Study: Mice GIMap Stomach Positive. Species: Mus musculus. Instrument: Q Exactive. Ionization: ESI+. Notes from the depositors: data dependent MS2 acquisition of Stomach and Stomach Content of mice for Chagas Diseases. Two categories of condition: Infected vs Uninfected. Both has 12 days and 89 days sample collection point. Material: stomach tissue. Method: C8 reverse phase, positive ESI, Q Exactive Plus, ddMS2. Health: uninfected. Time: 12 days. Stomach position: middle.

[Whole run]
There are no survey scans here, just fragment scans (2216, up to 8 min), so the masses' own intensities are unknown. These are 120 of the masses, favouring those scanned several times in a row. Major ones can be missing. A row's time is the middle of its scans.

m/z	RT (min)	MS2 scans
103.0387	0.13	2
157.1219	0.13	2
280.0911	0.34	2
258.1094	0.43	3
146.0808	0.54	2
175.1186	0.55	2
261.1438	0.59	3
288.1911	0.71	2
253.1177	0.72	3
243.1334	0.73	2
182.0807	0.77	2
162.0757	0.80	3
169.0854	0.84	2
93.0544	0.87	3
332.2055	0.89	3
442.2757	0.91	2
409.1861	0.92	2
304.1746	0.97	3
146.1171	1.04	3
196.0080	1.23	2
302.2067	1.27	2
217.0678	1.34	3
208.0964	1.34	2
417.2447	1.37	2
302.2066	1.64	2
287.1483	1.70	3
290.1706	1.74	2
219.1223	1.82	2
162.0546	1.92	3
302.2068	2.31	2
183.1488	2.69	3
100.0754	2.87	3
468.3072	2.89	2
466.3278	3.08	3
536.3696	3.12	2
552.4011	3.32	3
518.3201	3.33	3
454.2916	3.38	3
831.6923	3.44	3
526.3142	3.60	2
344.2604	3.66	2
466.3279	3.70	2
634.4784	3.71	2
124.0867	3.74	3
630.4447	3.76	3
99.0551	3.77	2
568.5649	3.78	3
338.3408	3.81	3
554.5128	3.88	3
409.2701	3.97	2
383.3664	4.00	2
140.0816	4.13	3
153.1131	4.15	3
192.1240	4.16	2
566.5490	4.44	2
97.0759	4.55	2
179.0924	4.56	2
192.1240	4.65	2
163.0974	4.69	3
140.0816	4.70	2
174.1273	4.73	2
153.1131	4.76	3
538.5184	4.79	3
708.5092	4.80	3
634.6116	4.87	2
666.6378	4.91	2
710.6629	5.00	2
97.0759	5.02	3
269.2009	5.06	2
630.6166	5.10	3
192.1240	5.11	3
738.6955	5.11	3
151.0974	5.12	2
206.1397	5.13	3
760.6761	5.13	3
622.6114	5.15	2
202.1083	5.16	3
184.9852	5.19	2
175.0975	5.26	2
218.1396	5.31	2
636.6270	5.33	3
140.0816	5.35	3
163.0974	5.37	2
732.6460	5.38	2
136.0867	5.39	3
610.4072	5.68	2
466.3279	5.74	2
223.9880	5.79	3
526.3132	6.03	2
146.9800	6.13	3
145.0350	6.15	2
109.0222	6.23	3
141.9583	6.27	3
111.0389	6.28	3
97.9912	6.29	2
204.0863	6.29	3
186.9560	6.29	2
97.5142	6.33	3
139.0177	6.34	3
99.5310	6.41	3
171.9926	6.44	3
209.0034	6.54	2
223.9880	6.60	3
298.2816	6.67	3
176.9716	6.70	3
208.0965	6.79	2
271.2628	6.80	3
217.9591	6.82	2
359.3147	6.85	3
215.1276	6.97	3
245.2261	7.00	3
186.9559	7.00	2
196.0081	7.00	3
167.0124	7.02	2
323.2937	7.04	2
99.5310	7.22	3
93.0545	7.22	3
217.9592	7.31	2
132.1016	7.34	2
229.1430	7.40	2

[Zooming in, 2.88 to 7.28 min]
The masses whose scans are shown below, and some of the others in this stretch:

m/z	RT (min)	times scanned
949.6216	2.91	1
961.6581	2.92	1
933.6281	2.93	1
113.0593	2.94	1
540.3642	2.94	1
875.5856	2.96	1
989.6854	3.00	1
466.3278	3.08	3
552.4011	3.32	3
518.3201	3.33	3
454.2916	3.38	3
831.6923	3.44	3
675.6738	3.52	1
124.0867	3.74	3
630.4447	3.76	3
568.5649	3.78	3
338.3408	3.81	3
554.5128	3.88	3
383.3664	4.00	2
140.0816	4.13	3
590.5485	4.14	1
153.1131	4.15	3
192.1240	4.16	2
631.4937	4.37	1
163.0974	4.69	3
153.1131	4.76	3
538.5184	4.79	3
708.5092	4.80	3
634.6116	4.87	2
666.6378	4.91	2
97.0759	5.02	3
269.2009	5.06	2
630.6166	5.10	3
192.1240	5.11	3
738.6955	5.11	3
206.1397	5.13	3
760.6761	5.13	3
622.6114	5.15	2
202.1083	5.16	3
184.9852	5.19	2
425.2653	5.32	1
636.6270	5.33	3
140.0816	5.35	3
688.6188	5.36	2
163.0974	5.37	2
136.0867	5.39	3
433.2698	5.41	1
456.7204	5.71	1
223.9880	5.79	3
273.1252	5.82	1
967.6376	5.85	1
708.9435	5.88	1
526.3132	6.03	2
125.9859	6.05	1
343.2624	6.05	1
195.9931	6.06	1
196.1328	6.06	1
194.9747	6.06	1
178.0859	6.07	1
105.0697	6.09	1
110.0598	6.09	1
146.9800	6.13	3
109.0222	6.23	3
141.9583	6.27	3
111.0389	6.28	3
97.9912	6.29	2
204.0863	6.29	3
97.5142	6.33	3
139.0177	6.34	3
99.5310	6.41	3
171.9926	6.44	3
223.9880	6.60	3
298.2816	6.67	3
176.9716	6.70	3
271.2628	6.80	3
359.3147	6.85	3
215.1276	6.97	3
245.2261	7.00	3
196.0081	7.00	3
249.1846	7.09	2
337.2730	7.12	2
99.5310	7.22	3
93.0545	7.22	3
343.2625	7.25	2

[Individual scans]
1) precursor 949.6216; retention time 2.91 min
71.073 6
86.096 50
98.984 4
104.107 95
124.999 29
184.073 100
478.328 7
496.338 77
Fragments with one fitting formula: 104.107 C5H14NO+, 86.096 C5H12N+. No formula scored well. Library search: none.

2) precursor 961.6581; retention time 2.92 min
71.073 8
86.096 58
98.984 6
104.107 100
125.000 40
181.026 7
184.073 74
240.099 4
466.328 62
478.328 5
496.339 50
Fragments with one fitting formula: 104.107 C5H14NO+, 86.096 C5H12N+. No formula scored well. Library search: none.

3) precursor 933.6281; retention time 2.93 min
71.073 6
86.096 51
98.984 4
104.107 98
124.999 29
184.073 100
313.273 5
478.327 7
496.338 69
Fragments with one fitting formula: 104.107 C5H14NO+, 86.096 C5H12N+. No formula scored well. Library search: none.

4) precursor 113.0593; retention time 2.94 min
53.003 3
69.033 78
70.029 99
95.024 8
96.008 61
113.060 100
The ion is C6H9O2+.

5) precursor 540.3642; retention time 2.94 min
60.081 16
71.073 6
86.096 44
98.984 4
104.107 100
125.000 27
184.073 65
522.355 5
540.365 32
C26H55NO8P+; most likely C26H54NO8P as [M+H]+. No structure assigned.
Annotated peaks:
- 60.081 = C3H10N+
- 86.096 = C5H12N+
- 104.107 = C5H14NO+
- 125.000 = C2H6O4P+
- 184.073 = C5H15NO4P+
- 522.355 = C26H53NO7P+ loss of H2O
- 540.365 = precursor

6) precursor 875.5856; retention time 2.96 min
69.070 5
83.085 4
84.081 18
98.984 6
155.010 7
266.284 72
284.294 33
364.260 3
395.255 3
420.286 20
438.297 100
Tentative composition C42H89N2O12P2+.
Annotated peaks:
- 69.070 = C5H9+
- 84.081 = C5H10N+
- 98.984 = H4O4P+
- 155.010 = C3H8O5P+
- 266.284 = C18H36N+
- 284.294 = C18H38NO+
- 420.286 = C21H43NO5P+
- 438.297 = C21H45NO6P+

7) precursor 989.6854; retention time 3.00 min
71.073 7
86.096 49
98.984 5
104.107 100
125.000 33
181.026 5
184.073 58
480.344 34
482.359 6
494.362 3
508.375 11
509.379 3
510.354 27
Fragments with one fitting formula: 104.107 C5H14NO+, 86.096 C5H12N+. No formula scored well. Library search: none.

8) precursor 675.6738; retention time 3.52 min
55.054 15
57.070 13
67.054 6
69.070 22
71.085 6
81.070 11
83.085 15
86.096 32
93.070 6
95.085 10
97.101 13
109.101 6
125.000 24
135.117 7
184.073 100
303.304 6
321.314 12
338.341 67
Possibly a dimer of the ion at 338.341. Fragments with one fitting formula: 135.117 C10H15+, 109.101 C8H13+, 97.101 C7H13+, 95.085 C7H11+, 93.070 C7H9+, 86.096 C5H12N+, 83.085 C6H11+, 81.070 C6H9+, 71.085 C5H11+, 69.070 C5H9+, 67.054 C5H7+, 57.070 C4H9+, 55.054 C4H7+. No formula scored well. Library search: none.

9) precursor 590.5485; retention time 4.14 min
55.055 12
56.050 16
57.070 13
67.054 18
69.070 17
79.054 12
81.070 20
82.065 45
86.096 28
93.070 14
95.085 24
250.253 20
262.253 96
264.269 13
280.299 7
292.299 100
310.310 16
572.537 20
C38H72NO3+; most likely C38H71NO3 as [M+H]+. No structure assigned.
Annotated peaks:
- 55.055 = C4H7+
- 56.050 = C3H6N+
- 57.070 = C4H9+
- 67.054 = C5H7+
- 69.070 = C5H9+
- 79.054 = C6H7+
- 81.070 = C6H9+
- 82.065 = C5H8N+
- 86.096 = C5H12N+
- 93.070 = C7H9+
- 95.085 = C7H11+
- 250.253 = C17H32N+
- 262.253 = C18H32N+
- 264.269 = C18H34N+
- 280.299 = C19H38N+
- 292.299 = C20H38N+
- 310.310 = C20H40NO+
- 572.537 = C38H70NO2+ loss of H2O

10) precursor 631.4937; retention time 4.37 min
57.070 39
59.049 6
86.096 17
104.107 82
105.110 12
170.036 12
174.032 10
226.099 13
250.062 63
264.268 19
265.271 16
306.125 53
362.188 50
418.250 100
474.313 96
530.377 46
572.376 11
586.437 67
Precursor loses C2H7N to 586.437. Fragments with one fitting formula: 104.107 C5H14NO+, 86.096 C5H12N+, 59.049 C3H7O+, 57.070 C4H9+. No formula scored well. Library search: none.

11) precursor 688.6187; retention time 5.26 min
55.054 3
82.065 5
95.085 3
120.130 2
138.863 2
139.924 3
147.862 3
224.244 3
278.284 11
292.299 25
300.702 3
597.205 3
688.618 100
Likely the lipid Cer 42:1;O3 (C42H83NO4, [M+Na]+). Another ion of the same compound would help confirm this.
Annotated peaks:
- 55.054 = C4H7+
- 82.065 = C5H8N+
- 95.085 = C7H11+
- 278.284 = C19H36N+
- 292.299 = C20H38N+
- 688.618 = precursor

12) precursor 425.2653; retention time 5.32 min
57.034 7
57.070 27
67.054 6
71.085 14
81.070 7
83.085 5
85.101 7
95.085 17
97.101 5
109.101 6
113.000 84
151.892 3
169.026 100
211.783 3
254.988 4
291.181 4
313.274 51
Tentatively CCCCCCCCCCCCCCCC(=O)OCC(O)COP(=O)(O)OC or a related isomer (C20H41O7P, [M+H]+).
Annotated peaks:
- 57.034 = C3H5O+
- 57.070 = C4H9+
- 67.054 = C5H7+
- 71.085 = C5H11+
- 81.070 = C6H9+
- 83.085 = C6H11+
- 85.101 = C6H13+
- 95.085 = C7H11+
- 97.101 = C7H13+
- 109.101 = C8H13+
- 113.000 = CH6O4P+
- 169.026 = C4H10O5P+
- 313.274 = C19H37O3+
Ranked candidates for C20H41O7P [M+H]+:
- CCCCCCCCCCCCCCCC(=O)OCC(O)COP(=O)(O)OC (0.40)
- CCCCCCCCCCCCCCCC(=O)OC(CO)COP(=O)(O)OC (in silico) (0.03)
- something else (0.57)

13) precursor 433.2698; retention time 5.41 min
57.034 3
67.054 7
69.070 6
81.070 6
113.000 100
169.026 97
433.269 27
Fragments with one fitting formula: 81.070 C6H9+, 69.070 C5H9+, 67.054 C5H7+. Ranked ion formulas (unconfirmed): C22H42O6P+ 0.49. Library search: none.

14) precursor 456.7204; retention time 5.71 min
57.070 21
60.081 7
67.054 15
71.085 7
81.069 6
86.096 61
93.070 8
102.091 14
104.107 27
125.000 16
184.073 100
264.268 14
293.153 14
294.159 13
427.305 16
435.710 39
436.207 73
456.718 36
Fragments with one fitting formula: 104.107 C5H14NO+, 102.091 C5H12NO+, 93.070 C7H9+, 86.096 C5H12N+, 81.069 C6H9+, 71.085 C5H11+, 67.054 C5H7+, 60.081 C3H10N+, 57.070 C4H9+. No formula scored well. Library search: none.

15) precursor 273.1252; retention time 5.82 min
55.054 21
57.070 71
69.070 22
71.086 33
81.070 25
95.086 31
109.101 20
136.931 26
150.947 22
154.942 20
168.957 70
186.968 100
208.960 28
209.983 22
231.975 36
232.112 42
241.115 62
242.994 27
Fragments with one fitting formula: 109.101 C8H13+, 95.086 C7H11+, 81.070 C6H9+, 71.086 C5H11+, 69.070 C5H9+, 57.070 C4H9+, 55.054 C4H7+. No formula scored well. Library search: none.

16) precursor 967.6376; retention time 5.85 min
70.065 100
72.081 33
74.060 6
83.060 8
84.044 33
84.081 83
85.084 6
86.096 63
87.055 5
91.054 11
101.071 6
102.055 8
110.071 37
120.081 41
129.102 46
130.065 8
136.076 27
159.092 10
Fragments with one fitting formula: 159.092 C10H11N2+, 136.076 C8H10NO+, 130.065 C9H8N+, 129.102 C6H13N2O+, 120.081 C8H10N+, 110.071 C5H8N3+, 102.055 C4H8NO2+, 101.071 C4H9N2O+, 91.054 C7H7+, 87.055 C3H7N2O+, 86.096 C5H12N+, 84.081 C5H10N+, 84.044 C4H6NO+, 83.060 C4H7N2+, 74.060 C3H8NO+, 72.081 C4H10N+, 70.065 C4H8N+. No formula scored well. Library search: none.

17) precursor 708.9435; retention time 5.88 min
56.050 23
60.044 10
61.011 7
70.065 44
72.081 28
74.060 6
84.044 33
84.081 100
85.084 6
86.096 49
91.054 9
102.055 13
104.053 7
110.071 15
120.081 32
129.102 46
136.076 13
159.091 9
Fragments with one fitting formula: 159.091 C10H11N2+, 136.076 C8H10NO+, 129.102 C6H13N2O+, 120.081 C8H10N+, 110.071 C5H8N3+, 102.055 C4H8NO2+, 91.054 C7H7+, 86.096 C5H12N+, 84.081 C5H10N+, 84.044 C4H6NO+, 74.060 C3H8NO+, 72.081 C4H10N+, 70.065 C4H8N+, 60.044 C2H6NO+, 56.050 C3H6N+. No formula scored well. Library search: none.

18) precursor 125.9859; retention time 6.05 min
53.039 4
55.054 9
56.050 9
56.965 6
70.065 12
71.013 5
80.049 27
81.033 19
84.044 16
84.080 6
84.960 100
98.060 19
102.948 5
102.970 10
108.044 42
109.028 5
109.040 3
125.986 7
No formula scored well. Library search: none.

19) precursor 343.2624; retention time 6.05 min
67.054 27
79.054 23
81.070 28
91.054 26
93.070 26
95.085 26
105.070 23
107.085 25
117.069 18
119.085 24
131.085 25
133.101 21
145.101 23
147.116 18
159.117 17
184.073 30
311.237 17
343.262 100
Precursor loses CH4O to 311.237. Fragments with one fitting formula: 159.117 C12H15+, 147.116 C11H15+, 145.101 C11H13+, 133.101 C10H13+, 131.085 C10H11+, 119.085 C9H11+, 117.069 C9H9+, 107.085 C8H11+, 105.070 C8H9+, 95.085 C7H11+, 93.070 C7H9+, 91.054 C7H7+, 81.070 C6H9+, 79.054 C6H7+, 67.054 C5H7+. No formula scored well. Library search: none.

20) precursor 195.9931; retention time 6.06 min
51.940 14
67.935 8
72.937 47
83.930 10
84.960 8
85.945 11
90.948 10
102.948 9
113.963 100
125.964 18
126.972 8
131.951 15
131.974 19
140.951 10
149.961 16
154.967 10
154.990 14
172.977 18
Likely inorganic or metal-containing ion.

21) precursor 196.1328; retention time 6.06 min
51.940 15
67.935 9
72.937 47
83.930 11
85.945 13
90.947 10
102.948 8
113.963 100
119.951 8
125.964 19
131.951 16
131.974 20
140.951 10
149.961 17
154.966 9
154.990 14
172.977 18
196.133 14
Tentative composition C11H18NO2+. Another ion of the same compound would help confirm this. Some main peaks are unassigned, so the spectrum may be mixed.

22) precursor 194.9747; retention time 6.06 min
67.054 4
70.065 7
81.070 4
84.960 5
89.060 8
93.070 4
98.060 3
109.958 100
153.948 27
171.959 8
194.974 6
Likely inorganic or metal-containing ion. A better scan would help confirm this.

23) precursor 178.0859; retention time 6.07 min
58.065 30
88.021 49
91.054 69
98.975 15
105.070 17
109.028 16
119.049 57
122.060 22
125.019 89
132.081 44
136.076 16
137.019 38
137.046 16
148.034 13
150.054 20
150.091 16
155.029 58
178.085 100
C10H12NO2+; most likely C10H11NO2 as [M+H]+. No structure assigned. A better scan would help confirm this.
Annotated peaks:
- 58.065 = C3H8N+
- 91.054 = C7H7+ loss of C3H5NO2
- 105.070 = C8H9+ loss of C2H3NO2
- 109.028 = C6H5O2+ loss of C4H7N
- 119.049 = C8H7O+ loss of C2H5NO
- 122.060 = C7H8NO+ loss of C3H4O
- 132.081 = C9H10N+ loss of CH2O2
- 136.076 = C8H10NO+ loss of C2H2O
- 137.046 = C7H7NO2+•
- 150.054 = C8H8NO2+ loss of C2H4
- 150.091 = C9H12NO+ loss of CO
- 178.085 = precursor

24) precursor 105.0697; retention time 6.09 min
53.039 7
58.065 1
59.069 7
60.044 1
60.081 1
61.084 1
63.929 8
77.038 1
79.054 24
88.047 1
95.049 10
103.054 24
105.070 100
The ion is C8H9+. A better scan would help confirm this.

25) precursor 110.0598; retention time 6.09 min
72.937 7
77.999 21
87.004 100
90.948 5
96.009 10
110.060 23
Tentative composition C6H8NO+. Some main peaks are unassigned, so the spectrum may be mixed.

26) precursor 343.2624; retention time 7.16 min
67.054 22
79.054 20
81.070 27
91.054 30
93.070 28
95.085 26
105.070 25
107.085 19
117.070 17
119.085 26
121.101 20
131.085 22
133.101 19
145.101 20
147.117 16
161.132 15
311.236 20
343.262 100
The ion is C23H35O2+.
Annotated peaks:
- 67.054 = C5H7+
- 79.054 = C6H7+
- 81.070 = C6H9+
- 91.054 = C7H7+
- 93.070 = C7H9+
- 95.085 = C7H11+
- 105.070 = C8H9+
- 107.085 = C8H11+
- 117.070 = C9H9+
- 119.085 = C9H11+
- 121.101 = C9H13+
- 131.085 = C10H11+
- 133.101 = C10H13+
- 145.101 = C11H13+
- 147.117 = C11H15+
- 161.132 = C12H17+
- 311.236 = C22H31O+ loss of CH4O
- 343.262 = precursor

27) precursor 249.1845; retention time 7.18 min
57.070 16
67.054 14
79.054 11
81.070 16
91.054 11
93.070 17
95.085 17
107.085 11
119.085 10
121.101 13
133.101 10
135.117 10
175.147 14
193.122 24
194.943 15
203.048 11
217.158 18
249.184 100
The ion is C16H25O2+.
Annotated peaks:
- 57.070 = C4H9+
- 67.054 = C5H7+
- 79.054 = C6H7+
- 81.070 = C6H9+
- 91.054 = C7H7+
- 93.070 = C7H9+
- 95.085 = C7H11+
- 107.085 = C8H11+
- 119.085 = C9H11+
- 121.101 = C9H13+
- 133.101 = C10H13+
- 135.117 = C10H15+
- 175.147 = C13H19+ loss of C3H6O2
- 193.122 = C12H17O2+ loss of C4H8
- 217.158 = C15H21O+ loss of CH4O
- 249.184 = precursor

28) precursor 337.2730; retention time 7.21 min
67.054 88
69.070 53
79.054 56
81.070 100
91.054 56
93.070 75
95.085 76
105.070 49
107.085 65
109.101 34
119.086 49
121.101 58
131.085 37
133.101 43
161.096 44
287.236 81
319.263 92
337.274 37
The ion is C21H37O3+.
Annotated peaks:
- 67.054 = C5H7+
- 69.070 = C5H9+
- 79.054 = C6H7+
- 81.070 = C6H9+
- 91.054 = C7H7+
- 93.070 = C7H9+
- 95.085 = C7H11+
- 105.070 = C8H9+
- 107.085 = C8H11+
- 109.101 = C8H13+
- 119.086 = C9H11+
- 121.101 = C9H13+
- 131.085 = C10H11+
- 133.101 = C10H13+
- 161.096 = C11H13O+
- 287.236 = C20H31O+
- 319.263 = C21H35O2+ loss of H2O
- 337.274 = precursor

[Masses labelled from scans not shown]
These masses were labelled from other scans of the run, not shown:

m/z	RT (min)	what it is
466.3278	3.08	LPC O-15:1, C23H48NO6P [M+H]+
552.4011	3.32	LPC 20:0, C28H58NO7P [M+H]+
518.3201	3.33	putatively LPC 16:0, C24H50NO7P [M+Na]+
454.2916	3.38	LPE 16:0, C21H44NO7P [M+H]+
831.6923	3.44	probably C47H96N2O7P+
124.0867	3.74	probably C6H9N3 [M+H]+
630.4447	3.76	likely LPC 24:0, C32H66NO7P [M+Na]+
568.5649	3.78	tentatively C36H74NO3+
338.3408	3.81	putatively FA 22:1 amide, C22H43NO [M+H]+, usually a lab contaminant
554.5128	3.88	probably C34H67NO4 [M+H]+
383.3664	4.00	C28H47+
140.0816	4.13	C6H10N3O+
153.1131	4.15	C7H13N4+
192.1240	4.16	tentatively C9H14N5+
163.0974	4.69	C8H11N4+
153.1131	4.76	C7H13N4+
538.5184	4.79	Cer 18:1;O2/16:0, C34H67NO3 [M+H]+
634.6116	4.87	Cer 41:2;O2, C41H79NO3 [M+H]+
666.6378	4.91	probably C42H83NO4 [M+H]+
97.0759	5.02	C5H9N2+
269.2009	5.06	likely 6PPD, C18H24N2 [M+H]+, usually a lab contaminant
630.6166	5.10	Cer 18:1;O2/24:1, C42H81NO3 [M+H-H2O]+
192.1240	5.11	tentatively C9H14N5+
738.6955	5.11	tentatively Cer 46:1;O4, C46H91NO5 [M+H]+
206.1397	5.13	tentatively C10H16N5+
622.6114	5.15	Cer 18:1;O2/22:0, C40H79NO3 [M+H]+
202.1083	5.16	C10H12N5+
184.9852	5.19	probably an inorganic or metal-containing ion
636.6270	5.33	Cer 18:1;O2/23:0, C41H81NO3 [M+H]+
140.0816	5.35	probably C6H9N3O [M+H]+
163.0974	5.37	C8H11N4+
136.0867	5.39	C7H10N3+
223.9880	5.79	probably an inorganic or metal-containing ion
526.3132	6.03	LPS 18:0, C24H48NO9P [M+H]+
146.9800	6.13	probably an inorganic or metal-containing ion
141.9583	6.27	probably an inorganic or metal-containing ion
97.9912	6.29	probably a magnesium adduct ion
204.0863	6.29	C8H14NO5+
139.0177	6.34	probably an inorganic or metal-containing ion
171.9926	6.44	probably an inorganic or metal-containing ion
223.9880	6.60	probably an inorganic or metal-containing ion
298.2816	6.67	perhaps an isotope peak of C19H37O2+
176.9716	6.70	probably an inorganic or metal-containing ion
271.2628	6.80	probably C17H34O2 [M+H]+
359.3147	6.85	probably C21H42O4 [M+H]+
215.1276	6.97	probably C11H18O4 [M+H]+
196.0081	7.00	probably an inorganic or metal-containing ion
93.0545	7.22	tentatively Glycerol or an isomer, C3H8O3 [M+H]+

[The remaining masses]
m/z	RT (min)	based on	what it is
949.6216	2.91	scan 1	no label
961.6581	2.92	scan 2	no label
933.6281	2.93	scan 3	no label
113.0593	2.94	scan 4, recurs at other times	probably C6H9O2+ (perhaps background, or a peak's tail)
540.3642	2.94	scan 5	probably C26H54NO8P [M+H]+
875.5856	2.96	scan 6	tentatively C42H89N2O12P2+
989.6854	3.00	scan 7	no label
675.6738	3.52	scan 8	no label
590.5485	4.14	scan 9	probably C38H71NO3 [M+H]+
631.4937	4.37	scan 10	no label
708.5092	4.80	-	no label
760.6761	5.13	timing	probably [M+Na]+ of the molecule that gives 738.6955 (tentatively Cer 46:1;O4)
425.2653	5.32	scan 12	tentatively CCCCCCCCCCCCCCCC(=O)OCC(O)COP(=O)(O)OC or an isomer, C20H41O7P [M+H]+
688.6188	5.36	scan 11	likely Cer 42:1;O3, C42H83NO4 [M+Na]+
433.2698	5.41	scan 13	no label
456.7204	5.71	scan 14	no label
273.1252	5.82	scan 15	no label
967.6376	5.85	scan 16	no label
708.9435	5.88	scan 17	no label
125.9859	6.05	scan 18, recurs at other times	no label (perhaps background, or a peak's tail)
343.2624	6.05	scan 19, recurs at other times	no label (perhaps background, or a peak's tail)
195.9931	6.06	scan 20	probably an inorganic or metal-containing ion
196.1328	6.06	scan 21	tentatively C11H18NO2+ (the spectrum may be mixed)
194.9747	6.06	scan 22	probably an inorganic or metal-containing ion
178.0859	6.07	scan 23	probably C10H11NO2 [M+H]+
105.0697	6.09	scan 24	probably C8H9+
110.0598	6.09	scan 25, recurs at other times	tentatively C6H8NO+ (the spectrum may be mixed) (perhaps background, or a peak's tail)
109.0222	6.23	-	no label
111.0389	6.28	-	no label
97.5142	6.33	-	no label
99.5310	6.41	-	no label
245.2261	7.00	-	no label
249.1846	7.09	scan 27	C16H25O2+
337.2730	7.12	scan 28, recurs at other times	C21H37O3+ (perhaps background, or a peak's tail)
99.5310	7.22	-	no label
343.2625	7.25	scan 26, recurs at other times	C23H35O2+ (perhaps background, or a peak's tail)

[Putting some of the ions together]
- At 5.11 min, 2 masses probably come from one molecule, tentatively Cer 46:1;O4 (C46H91NO5): 738.6955 [M+H]+ and 760.6761 [M+Na]+.